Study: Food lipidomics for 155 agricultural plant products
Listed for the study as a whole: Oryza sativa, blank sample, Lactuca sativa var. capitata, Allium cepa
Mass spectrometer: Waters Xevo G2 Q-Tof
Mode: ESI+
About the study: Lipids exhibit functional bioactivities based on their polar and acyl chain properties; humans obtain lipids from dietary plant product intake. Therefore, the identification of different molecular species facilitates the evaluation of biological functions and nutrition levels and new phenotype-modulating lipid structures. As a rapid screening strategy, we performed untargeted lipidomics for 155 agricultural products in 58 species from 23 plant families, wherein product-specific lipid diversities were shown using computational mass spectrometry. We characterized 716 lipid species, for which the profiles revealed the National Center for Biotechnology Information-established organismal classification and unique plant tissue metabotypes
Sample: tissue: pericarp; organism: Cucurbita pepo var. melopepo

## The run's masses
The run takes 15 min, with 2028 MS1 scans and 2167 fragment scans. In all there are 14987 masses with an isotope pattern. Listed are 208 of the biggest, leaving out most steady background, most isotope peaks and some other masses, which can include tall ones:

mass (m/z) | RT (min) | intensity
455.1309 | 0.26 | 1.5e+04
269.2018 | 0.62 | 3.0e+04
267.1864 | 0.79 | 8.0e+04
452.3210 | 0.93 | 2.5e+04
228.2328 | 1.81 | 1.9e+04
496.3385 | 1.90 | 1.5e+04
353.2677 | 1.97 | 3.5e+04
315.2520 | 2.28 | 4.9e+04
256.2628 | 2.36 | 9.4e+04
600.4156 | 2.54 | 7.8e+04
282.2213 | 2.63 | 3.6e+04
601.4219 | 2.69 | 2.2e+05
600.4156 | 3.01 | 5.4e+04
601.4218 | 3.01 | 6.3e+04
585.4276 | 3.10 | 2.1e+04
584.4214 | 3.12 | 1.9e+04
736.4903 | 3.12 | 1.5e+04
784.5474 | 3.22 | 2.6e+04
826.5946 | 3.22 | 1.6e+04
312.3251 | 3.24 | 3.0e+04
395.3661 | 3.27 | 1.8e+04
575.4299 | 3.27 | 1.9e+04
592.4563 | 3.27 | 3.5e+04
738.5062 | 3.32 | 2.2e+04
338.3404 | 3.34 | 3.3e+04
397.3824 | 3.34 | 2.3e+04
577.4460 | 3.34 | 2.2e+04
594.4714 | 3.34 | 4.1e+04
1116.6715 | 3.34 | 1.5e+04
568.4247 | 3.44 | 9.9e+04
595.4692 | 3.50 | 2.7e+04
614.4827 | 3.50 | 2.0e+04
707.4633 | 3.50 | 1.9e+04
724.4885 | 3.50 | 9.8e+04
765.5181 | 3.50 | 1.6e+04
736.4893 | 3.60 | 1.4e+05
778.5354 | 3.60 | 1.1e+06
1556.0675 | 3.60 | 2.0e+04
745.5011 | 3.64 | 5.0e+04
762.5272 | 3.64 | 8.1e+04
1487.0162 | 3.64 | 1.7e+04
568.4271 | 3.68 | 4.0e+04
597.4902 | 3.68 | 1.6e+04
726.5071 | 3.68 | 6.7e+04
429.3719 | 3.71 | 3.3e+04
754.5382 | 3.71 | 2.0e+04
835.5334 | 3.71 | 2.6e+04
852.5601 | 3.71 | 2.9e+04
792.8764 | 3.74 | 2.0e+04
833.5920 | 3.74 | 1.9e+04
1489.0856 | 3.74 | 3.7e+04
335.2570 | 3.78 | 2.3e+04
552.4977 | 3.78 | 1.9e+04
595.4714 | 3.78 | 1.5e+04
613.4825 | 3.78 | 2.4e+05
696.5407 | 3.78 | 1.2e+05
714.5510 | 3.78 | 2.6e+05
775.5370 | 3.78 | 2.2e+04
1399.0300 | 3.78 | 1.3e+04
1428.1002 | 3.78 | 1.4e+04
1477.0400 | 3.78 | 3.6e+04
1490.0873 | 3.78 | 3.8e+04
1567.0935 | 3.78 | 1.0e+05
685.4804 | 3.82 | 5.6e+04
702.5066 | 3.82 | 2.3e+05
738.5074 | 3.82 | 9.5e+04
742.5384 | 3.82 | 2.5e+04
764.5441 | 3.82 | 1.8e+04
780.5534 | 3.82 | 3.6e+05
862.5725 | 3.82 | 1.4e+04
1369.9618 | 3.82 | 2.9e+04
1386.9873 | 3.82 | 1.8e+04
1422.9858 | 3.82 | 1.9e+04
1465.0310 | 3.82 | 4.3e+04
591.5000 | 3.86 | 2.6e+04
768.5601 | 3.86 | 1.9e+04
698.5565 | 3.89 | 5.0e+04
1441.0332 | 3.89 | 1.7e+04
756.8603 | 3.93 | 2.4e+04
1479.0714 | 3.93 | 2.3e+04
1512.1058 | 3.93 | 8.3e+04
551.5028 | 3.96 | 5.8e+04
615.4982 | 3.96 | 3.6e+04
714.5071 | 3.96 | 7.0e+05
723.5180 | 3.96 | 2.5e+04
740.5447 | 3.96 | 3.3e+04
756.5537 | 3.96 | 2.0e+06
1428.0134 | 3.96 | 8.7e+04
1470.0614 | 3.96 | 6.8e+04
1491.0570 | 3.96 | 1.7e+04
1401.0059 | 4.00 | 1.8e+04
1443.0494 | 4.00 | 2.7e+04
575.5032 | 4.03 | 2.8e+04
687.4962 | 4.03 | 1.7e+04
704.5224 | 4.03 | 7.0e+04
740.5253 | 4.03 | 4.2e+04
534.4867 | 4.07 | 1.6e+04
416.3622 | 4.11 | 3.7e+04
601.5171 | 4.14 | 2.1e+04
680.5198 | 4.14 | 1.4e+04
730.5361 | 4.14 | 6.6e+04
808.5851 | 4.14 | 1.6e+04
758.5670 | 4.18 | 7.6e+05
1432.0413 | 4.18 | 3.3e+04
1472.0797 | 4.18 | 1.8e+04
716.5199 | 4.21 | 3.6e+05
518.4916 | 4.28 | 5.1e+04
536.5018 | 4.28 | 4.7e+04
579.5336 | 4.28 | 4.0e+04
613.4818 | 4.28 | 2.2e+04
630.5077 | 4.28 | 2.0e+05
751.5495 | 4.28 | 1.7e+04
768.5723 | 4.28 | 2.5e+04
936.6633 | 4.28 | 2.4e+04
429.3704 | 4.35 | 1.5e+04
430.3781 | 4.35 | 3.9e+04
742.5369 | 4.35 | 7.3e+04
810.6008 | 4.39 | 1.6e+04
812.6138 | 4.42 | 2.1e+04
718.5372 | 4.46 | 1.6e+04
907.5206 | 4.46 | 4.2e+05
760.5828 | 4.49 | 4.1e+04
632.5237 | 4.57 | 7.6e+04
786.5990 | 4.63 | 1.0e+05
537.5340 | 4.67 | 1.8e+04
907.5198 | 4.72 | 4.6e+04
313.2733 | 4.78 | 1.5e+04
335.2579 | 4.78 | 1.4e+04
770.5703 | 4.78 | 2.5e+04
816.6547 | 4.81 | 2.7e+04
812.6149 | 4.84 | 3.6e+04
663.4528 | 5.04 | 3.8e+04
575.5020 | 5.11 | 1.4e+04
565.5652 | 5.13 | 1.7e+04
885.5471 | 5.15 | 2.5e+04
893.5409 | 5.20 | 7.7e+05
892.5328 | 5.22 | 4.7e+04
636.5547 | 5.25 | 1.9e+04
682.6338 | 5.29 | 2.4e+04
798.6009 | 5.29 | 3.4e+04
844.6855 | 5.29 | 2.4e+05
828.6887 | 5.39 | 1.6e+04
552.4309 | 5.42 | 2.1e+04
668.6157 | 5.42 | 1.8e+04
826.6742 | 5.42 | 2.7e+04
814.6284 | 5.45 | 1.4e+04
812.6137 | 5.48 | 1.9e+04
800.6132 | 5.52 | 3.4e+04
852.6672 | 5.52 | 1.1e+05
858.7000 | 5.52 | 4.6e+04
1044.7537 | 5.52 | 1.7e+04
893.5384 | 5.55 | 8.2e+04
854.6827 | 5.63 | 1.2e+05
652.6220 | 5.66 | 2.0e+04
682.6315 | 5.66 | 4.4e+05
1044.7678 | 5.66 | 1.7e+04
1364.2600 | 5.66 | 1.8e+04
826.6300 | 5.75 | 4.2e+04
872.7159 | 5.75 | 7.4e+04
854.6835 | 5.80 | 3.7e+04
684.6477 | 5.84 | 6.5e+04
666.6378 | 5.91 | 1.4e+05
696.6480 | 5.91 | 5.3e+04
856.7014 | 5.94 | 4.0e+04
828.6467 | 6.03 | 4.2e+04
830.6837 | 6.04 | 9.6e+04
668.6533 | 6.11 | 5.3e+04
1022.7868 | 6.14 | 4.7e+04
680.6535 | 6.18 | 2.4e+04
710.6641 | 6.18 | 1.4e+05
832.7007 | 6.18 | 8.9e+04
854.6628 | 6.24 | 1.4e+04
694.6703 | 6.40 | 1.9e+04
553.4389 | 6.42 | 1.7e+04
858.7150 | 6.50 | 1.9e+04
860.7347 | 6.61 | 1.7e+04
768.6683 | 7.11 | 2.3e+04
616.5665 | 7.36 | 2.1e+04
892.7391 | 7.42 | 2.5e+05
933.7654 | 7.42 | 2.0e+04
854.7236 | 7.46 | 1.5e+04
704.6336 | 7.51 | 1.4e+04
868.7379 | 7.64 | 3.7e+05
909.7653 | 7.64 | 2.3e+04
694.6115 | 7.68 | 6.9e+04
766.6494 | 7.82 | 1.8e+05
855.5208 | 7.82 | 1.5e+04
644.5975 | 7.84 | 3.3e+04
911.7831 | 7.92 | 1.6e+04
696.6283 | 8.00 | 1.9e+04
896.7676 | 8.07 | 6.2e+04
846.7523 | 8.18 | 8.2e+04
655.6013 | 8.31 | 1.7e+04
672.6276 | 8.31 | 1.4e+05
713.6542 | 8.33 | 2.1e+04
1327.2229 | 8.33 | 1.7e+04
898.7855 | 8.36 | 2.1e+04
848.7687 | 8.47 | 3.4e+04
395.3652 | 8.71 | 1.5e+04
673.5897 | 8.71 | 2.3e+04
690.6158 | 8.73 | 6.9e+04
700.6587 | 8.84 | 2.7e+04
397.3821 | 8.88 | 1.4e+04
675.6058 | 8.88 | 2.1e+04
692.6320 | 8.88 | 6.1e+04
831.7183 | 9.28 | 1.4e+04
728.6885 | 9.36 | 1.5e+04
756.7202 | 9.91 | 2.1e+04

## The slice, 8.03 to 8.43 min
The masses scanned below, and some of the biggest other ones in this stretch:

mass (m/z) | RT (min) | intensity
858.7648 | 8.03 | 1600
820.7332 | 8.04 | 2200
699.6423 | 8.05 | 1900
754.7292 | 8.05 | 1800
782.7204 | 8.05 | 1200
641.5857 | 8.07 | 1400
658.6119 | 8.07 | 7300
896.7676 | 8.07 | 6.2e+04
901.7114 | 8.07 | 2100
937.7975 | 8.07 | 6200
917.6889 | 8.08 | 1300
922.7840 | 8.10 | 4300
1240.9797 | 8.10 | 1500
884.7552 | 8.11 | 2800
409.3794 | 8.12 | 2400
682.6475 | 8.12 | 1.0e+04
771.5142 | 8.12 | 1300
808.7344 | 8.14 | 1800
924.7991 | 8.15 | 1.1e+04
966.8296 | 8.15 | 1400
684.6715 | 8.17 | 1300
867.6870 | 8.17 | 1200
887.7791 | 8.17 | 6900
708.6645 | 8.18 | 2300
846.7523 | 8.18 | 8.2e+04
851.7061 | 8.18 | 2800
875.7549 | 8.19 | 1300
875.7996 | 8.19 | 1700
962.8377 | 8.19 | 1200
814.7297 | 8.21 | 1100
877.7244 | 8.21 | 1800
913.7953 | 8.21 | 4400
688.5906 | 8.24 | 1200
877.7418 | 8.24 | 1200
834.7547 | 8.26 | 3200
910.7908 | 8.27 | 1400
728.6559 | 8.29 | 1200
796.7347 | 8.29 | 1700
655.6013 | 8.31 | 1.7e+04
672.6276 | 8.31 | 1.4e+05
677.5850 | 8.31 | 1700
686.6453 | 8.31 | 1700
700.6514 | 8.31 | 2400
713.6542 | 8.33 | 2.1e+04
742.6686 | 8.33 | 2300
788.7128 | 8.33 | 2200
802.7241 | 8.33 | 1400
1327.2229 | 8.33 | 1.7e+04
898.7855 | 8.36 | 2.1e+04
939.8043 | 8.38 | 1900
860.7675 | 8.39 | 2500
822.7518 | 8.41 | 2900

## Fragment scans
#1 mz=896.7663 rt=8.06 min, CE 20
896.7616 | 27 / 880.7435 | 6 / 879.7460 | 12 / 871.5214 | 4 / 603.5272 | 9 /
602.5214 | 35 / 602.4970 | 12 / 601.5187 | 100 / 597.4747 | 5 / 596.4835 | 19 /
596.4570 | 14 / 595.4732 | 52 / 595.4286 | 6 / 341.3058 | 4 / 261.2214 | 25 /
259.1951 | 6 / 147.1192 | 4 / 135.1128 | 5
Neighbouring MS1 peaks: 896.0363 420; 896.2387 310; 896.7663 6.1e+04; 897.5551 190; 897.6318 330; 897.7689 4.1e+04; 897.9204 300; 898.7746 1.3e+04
Assigned product ions: 601.5187 C39H69O4+, 595.4732 C39H63O4+, 261.2214 C18H29O+. Level 3: TG 54:6 | C57H98O6 | [M+NH4]+.

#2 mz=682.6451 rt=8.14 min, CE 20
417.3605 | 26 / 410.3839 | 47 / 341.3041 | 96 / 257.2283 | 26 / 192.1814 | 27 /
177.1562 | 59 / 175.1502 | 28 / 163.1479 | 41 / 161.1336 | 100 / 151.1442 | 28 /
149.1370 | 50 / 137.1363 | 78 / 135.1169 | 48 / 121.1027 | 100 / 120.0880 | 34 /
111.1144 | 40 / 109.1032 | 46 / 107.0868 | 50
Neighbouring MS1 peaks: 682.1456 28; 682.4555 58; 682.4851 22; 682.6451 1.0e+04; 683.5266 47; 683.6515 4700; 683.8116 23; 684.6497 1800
Assigned ions: 161.1336 C12H17+, 121.1027 C9H13+. Ion formula probably C46H84NO2+. Much of the strong signal is not assigned to this ion.

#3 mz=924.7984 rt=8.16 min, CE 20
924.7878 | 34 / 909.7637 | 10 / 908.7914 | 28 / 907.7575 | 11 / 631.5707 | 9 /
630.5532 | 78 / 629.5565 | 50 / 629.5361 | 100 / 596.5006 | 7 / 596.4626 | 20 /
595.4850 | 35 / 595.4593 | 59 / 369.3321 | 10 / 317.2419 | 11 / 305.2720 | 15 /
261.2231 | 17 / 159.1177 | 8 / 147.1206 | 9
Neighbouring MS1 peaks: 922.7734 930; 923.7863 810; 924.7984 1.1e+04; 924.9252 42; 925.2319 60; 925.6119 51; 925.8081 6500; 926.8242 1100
Peaks explained: 631.5707 C41H75O4+, 261.2231 C18H29O+, 159.1177 C12H15+. Ion formula C59H106NO6+; adduct and structure open. Confidence 0.93. Likely class: Glycerolipids.

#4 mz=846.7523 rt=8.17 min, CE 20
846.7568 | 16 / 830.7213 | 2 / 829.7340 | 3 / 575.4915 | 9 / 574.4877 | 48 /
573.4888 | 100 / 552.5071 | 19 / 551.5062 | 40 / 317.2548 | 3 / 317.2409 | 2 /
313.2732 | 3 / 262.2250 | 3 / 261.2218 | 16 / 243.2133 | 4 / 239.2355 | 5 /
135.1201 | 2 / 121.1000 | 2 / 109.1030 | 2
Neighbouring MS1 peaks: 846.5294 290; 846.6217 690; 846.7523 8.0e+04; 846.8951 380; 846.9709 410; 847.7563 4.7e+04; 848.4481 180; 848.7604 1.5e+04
Fragment formulas: 574.4877 C36H64NO4+, 573.4888 C37H65O4+. Ion formula C53H100NO6+; adduct and structure open. Confidence 1.00. Likely class: Glycerolipids.

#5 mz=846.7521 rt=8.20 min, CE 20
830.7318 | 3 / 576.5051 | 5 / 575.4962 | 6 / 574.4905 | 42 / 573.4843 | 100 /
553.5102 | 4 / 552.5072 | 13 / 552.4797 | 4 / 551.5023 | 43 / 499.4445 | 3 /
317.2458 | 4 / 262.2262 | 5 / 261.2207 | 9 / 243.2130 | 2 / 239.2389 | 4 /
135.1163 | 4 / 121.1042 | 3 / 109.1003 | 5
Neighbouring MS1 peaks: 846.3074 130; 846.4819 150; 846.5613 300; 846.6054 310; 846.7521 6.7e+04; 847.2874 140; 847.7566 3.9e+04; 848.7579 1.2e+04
Assigned ions: 573.4843 C37H65O4+, 551.5023 C35H67O4+, 261.2207 C18H29O+. triacylglycerol; TG 50:3; C53H96O6; [M+NH4]+.

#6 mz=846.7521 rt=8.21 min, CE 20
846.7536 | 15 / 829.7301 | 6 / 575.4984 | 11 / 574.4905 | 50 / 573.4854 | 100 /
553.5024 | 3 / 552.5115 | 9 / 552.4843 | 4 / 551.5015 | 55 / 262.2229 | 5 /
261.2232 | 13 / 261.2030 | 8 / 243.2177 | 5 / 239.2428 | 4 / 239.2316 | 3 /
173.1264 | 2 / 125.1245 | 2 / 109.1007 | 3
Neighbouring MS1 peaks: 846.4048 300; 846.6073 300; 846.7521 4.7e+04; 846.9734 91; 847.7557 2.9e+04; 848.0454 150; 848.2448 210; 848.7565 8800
Assigned ions: 829.7301 C53H97O6+, 575.4984 C37H67O4+, 573.4854 C37H65O4+, 551.5015 C35H67O4+, 261.2232 C18H29O+. triacylglycerol; TG 50:3; C53H96O6; [M+NH4]+.

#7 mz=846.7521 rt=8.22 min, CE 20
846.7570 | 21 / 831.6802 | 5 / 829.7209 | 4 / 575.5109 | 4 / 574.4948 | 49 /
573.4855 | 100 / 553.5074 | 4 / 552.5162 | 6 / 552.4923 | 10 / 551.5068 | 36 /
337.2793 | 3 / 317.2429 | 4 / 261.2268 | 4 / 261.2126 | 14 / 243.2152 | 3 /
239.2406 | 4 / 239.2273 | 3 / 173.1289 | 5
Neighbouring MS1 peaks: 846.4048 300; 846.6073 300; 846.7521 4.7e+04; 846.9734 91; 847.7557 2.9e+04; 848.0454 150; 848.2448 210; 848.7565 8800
Fragment formulas: 573.4855 C37H65O4+, 551.5068 C35H67O4+. Level 3: TG 50:3 | C53H96O6 | [M+NH4]+. Only the total of carbons and double bonds is known.

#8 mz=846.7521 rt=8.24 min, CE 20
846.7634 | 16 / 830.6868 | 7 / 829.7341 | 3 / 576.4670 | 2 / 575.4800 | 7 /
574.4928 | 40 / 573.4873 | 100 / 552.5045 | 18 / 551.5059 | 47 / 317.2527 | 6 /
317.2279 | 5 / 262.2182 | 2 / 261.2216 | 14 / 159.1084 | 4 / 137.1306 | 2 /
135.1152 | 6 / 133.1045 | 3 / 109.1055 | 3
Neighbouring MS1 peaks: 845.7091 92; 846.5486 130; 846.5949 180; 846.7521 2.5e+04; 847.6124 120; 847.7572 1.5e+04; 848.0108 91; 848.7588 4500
Assigned product ions: 573.4873 C37H65O4+, 552.5045 C34H66NO4+, 551.5059 C35H67O4+, 261.2216 C18H29O+. triacylglycerol; TG 50:3; C53H96O6; [M+NH4]+. Sum composition; the individual chains are not resolved.

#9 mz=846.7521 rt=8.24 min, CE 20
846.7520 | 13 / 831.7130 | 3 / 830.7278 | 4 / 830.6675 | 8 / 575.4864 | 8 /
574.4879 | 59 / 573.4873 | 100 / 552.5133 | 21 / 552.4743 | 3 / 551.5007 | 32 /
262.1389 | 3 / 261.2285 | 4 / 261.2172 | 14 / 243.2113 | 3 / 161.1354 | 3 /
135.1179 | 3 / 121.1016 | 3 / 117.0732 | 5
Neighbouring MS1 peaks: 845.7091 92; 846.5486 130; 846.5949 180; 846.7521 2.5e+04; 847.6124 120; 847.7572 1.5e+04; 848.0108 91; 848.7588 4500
Fragments: 574.4879 C36H64NO4+, 573.4873 C37H65O4+, 551.5007 C35H67O4+. Ion formula C53H100NO6+; adduct and structure open. Confidence 1.00. Likely class: Glycerolipids.

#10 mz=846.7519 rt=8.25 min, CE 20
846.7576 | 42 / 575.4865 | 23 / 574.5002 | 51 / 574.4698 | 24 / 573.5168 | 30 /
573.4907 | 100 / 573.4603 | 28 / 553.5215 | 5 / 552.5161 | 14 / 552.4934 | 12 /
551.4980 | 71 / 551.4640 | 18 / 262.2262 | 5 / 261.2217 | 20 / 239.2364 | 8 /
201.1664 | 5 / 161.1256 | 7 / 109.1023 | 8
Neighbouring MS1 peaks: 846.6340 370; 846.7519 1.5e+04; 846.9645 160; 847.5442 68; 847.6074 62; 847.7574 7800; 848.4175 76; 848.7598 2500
Assigned ions: 574.5002 C33H68NO6+, 573.4907 C37H65O4+, 551.4980 C35H67O4+, 261.2217 C18H29O+. Ion formula C53H100NO6+; adduct and structure open. Confidence 0.98.

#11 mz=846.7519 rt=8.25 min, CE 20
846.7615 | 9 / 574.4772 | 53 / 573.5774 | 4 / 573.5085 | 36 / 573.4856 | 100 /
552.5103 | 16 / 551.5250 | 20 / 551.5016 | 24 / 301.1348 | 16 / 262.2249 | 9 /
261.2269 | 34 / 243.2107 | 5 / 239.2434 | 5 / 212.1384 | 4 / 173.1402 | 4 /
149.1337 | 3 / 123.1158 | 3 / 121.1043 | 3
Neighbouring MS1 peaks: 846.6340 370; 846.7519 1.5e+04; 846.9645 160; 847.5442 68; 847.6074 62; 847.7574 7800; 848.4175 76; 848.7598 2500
Fragments: 574.4772 C36H64NO4+, 573.5085 C34H69O6+, 573.4856 C37H65O4+. Ion formula C53H100NO6+; adduct and structure open. Confidence 0.92. Likely class: Glycerolipids.

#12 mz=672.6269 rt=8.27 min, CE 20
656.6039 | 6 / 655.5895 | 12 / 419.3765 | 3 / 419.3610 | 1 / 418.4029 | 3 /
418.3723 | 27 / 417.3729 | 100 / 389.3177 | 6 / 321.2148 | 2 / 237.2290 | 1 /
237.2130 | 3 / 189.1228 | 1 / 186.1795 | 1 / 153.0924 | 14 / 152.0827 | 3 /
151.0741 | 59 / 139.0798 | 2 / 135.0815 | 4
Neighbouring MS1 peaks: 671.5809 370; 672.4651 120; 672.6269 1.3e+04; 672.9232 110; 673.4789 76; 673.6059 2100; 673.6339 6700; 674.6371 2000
Assigned product ions: 418.3723 C27H48NO2+, 417.3729 C28H49O2+, 151.0741 C9H11O2+. Ion formula C44H82NO3+; adduct and structure open. Confidence 1.00.

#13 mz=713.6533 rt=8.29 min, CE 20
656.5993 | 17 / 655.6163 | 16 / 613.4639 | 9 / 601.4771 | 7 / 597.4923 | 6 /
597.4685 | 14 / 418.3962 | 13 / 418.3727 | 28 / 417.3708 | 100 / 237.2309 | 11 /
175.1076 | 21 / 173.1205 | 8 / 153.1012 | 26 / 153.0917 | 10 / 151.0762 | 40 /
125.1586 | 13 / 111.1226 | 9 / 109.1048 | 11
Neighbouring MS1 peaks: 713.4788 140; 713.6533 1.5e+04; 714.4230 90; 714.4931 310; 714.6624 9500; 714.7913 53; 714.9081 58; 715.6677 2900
Ion formula C46H85N2O3+; adduct and structure open. Another ion of the same compound would help confirm this. Confidence 0.97.

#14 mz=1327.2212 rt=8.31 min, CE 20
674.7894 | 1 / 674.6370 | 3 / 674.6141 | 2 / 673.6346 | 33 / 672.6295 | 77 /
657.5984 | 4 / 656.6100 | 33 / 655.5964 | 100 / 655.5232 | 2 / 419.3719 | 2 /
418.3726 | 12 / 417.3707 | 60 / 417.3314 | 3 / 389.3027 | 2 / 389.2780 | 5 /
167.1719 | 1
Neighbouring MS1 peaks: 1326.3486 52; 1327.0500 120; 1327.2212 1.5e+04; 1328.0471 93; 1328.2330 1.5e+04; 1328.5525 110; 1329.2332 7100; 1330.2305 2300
Appears at about the same time as scan 12, and together they fit one molecule, C44H78O3, as [M+NH4]+ there and [2M+NH4]+ here. The ion is then C88H160NO6+.

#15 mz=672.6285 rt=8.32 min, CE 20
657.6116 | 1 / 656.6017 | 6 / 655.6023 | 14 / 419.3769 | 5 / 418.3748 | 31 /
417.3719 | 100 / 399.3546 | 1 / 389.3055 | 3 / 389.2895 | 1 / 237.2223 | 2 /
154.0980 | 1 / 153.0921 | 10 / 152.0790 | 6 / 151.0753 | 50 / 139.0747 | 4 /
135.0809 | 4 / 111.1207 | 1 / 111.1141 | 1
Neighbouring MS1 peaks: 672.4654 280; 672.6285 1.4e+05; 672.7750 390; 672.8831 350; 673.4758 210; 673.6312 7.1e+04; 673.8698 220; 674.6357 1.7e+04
Assigned ions: 656.6017 C43H78NO3+, 655.6023 C44H79O3+, 417.3719 C28H49O2+, 153.0921 C9H13O2+, 151.0753 C9H11O2+. Tentatively CCCCCCCCCCCCCCCC(=O)Oc1cc2c(c(C)c1C)OC(C)(CCCC(C)CCCC(C)CCCC(C)C)CC2 or a related isomer (C44H78O3, [M+NH4]+). Confidence 0.52.
Candidates for C44H78O3 [M+NH4]+, with the chance of each:
  CCCCCCCCCCCCCCCC(=O)Oc1cc2c(c(C)c1C)OC(C)(CCCC(C)CCCC(C)CCCC(C)C)CC2 (22%)
  CCCCCCCCCCCCCCCC(=O)Oc1cc2c(c(C)c1C)OC(C)C(CCCC(C)CCCC(C)CCCC(C)C)C2 (7%)
  CCCCCCCCCCCCCCCCC1(C)CCc2cc(OC(=O)CCCCCCCCCCCCCCC)c(C)c(C)c2O1 (in silico) (5%)
  CCCCCCCCCCCCCCCC(=O)Oc1cc(C)c2c(c1C)CCC(C)(CCCC(C)CCCC(C)CCCC(C)C)O2 (in silico) (3%)
  other (63%)

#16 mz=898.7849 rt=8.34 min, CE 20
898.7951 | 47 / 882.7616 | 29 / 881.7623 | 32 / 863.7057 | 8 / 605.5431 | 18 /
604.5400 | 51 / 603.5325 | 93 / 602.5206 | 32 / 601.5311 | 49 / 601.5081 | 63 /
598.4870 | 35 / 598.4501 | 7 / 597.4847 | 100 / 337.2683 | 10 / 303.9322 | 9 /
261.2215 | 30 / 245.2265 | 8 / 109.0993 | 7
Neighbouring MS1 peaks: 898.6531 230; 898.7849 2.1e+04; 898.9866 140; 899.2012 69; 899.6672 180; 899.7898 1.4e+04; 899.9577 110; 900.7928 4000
Fragments: 881.7623 C57H101O6+, 603.5325 C39H71O4+, 602.5206 C38H68NO4+, 597.4847 C39H65O4+. Ion formula C57H104NO6+; adduct and structure open. Confidence 0.99. Likely class: Glycerolipids.

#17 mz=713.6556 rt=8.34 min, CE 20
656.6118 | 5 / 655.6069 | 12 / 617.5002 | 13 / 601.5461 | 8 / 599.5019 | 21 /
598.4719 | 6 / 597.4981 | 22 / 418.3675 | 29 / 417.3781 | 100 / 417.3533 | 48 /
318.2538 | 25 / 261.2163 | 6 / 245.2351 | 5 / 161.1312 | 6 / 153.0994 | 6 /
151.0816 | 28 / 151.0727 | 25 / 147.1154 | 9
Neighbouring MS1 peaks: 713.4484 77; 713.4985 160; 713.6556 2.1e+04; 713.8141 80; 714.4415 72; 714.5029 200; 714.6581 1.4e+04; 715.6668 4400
Ion formula C46H85N2O3+; adduct and structure open. Another ion of the same compound would help confirm this. Much of the strong signal is not assigned to this ion.

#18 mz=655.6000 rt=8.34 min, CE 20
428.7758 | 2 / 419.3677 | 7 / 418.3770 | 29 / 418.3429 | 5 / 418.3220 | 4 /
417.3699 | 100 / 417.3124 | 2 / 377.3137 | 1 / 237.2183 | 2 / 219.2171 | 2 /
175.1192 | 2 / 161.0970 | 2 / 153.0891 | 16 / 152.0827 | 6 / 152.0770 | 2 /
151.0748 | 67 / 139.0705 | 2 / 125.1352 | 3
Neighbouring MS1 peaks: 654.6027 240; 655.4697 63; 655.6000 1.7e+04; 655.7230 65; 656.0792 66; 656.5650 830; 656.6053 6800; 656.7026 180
Appears at about the same time as scan 15, and together they fit one molecule, C44H78O3, as [M+NH4]+ there and [M+H]+ here. Assigned ions: 417.3699 C28H49O2+, 151.0748 C9H11O2+. Tentatively CCCCCCCCCCCCCCCC(=O)Oc1cc2c(c(C)c1C)OC(C)(CCCC(C)CCCC(C)CCCC(C)C)CC2 or a related isomer (C44H78O3, [M+H]+). Confidence 0.51.
Candidates for C44H78O3 [M+H]+, with the chance of each:
  CCCCCCCCCCCCCCCC(=O)Oc1cc2c(c(C)c1C)OC(C)(CCCC(C)CCCC(C)CCCC(C)C)CC2 (28%)
  CCCCCCCCCCCCCCCC(=O)Oc1cc2c(c(C)c1C)OC(C)C(CCCC(C)CCCC(C)CCCC(C)C)C2 (18%)
  CCCCCCCCCCCCCCCCC1(C)CCc2cc(OC(=O)CCCCCCCCCCCCCCC)c(C)c(C)c2O1 (in silico) (4%)
  CCCCCCCCCCCCCCCC(=O)Oc1cc(C)c2c(c1C)CCC(C)(CCCC(C)CCCC(C)CCCC(C)C)O2 (in silico) (3%)
  other (47%)

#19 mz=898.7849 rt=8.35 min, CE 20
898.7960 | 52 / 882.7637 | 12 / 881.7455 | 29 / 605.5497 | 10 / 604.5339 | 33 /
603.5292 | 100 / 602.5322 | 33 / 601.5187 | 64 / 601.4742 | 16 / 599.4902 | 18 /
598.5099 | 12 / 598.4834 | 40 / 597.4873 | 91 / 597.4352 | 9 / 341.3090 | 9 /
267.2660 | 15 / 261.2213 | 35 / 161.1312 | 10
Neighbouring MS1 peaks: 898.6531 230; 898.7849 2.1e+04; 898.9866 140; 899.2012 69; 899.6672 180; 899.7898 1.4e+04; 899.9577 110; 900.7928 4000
Assigned ions: 603.5292 C39H71O4+, 601.5187 C39H69O4+, 598.4834 C38H64NO4+, 597.4873 C39H65O4+. Ion formula C57H104NO6+; adduct and structure open. Confidence 0.99. Likely class: Glycerolipids.

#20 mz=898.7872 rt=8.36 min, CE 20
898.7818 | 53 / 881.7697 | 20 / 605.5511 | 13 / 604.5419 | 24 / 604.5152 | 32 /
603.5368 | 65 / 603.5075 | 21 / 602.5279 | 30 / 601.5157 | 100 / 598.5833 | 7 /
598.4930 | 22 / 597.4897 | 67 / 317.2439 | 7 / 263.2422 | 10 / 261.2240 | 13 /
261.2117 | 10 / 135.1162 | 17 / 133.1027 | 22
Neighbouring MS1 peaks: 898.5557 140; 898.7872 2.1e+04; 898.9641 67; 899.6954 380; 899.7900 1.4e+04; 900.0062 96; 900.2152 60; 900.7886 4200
Fragment formulas: 603.5368 C39H71O4+, 601.5157 C39H69O4+, 597.4897 C39H65O4+, 261.2240 C18H29O+, 135.1162 C10H15+, 133.1027 C10H13+. [M+NH4]+ of TG 54:5, C57H100O6 (rule-based lipid annotation).

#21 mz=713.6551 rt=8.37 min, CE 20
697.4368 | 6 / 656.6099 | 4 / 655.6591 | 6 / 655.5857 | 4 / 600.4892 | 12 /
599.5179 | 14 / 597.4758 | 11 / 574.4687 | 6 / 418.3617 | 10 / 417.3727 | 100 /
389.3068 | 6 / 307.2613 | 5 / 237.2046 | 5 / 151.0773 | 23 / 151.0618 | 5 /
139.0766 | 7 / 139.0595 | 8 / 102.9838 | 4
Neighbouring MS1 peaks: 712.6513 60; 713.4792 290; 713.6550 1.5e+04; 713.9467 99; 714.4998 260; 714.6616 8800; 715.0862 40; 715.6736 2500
Ion formula C46H85N2O3+; adduct and structure open. Another ion of the same compound would help confirm this. Confidence 0.96.

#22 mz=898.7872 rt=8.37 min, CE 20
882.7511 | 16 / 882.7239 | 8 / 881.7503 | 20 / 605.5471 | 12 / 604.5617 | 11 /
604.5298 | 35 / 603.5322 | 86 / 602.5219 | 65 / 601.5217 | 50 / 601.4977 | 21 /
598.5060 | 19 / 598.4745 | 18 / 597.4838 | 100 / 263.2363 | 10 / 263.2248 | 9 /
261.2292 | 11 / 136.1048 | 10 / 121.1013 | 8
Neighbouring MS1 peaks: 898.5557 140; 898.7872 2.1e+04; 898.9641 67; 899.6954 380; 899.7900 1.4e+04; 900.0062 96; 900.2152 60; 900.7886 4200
Assigned ions: 603.5322 C39H71O4+, 601.5217 C39H69O4+, 597.4838 C39H65O4+. Ion formula C57H104NO6+; adduct and structure open. Confidence 0.99. Likely class: Glycerolipids.

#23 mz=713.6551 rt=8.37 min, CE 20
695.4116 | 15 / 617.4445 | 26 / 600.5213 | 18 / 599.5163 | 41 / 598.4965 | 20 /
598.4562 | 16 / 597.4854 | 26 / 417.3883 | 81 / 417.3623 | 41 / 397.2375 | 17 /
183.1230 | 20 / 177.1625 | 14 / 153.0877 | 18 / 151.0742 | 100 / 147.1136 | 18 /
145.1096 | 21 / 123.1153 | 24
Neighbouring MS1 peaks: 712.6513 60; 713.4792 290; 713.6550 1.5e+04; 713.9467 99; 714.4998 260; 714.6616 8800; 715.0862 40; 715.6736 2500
Ion formula C46H85N2O3+; adduct and structure open. Another ion of the same compound would help confirm this. Confidence 0.94.

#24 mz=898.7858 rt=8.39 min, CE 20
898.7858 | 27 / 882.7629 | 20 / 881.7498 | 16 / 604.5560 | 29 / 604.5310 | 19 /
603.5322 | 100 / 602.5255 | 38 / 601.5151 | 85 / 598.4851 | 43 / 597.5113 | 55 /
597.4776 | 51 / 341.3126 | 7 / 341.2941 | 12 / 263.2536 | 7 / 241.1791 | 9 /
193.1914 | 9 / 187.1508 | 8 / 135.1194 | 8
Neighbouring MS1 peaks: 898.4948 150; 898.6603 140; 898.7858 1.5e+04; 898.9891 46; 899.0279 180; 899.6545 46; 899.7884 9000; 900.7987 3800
Ion formula C57H104NO6+; adduct and structure open. Confidence 0.97. Likely class: Glycerolipids.

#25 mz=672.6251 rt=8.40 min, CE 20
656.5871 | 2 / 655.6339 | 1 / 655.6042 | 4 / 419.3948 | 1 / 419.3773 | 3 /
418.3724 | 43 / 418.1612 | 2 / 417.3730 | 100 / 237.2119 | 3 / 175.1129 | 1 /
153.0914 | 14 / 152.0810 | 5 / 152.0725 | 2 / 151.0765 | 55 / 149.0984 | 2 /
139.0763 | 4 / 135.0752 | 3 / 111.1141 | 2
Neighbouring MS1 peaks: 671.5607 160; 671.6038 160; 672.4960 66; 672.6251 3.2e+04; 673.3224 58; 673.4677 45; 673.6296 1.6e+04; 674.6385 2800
Fragment formulas: 418.3724 C27H48NO2+, 417.3730 C28H49O2+, 151.0765 C9H11O2+. Ion formula C44H82NO3+; adduct and structure open. Confidence 1.00.

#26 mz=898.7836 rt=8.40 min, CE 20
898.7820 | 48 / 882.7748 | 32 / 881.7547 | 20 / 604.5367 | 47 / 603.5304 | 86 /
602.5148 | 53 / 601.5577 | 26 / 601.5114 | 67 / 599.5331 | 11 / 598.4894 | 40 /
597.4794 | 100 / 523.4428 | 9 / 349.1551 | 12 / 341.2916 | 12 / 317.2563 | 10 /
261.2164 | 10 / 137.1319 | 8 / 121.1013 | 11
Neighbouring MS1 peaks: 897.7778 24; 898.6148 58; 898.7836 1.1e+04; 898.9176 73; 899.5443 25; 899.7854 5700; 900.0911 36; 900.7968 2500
Ion formula C57H104NO6+; adduct and structure open. Confidence 0.99. Likely class: Glycerolipids.

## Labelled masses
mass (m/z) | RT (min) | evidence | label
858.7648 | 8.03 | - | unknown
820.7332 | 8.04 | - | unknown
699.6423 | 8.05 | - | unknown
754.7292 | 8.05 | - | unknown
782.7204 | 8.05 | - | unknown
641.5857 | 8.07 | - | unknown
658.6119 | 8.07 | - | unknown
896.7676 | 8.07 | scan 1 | TG 54:6, C57H98O6 [M+NH4]+
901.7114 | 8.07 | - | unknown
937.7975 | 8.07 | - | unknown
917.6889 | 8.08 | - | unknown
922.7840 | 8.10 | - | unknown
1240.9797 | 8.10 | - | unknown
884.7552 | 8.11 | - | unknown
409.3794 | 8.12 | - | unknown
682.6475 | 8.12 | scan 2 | tentatively C46H84NO2+ (the spectrum may be mixed)
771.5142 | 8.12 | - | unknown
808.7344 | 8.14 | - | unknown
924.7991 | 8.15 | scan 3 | C59H106NO6+
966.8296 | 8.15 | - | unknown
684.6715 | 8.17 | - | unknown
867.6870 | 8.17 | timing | probably [M+K]+ of the molecule that gives 846.7523 (TG 50:3)
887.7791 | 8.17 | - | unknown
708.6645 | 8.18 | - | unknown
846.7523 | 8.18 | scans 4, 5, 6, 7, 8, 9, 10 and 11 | TG 50:3, C53H96O6 [M+NH4]+
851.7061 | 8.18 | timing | probably [M+Na]+ of the molecule that gives 846.7523 (TG 50:3)
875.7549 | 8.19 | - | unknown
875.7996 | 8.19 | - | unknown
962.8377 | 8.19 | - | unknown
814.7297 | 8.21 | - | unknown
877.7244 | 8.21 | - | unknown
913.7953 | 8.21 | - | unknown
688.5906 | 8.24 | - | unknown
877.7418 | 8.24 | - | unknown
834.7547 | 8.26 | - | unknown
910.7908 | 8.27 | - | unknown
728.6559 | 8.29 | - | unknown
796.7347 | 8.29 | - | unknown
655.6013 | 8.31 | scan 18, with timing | probably [M+H]+ of the molecule that gives 672.6276 (C44H78O3)
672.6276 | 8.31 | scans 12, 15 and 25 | tentatively CCCCCCCCCCCCCCCC(=O)Oc1cc2c(c(C)c1C)OC(C)(CCCC(C)CCCC(C)CCCC(C)C)CC2 or an isomer, C44H78O3 [M+NH4]+
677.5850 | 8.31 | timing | probably [M+Na]+ of the molecule that gives 672.6276 (C44H78O3)
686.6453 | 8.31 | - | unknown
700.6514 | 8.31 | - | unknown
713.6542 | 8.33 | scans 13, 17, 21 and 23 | probably C46H85N2O3+
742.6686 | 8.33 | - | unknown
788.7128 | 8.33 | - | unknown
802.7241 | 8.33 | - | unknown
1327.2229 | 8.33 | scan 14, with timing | probably [2M+NH4]+ of the molecule that gives 672.6276 (C44H78O3)
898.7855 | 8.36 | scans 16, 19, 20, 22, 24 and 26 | TG 54:5, C57H100O6 [M+NH4]+
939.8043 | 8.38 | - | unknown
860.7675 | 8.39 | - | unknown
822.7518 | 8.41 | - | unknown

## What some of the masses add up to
- At 8.18 min, 3 masses probably come from one molecule, TG 50:3 (C53H96O6): 846.7523 [M+NH4]+, 851.7061 [M+Na]+ and 867.6870 [M+K]+.
- At 8.31 min, 4 masses probably come from one molecule, tentatively CCCCCCCCCCCCCCCC(=O)Oc1cc2c(c(C)c1C)OC(C)(CCCC(C)CCCC(C)CCCC(C)C)CC2 or an isomer (C44H78O3): 672.6276 [M+NH4]+, 655.6013 [M+H]+, 677.5850 [M+Na]+ and 1327.2229 [2M+NH4]+.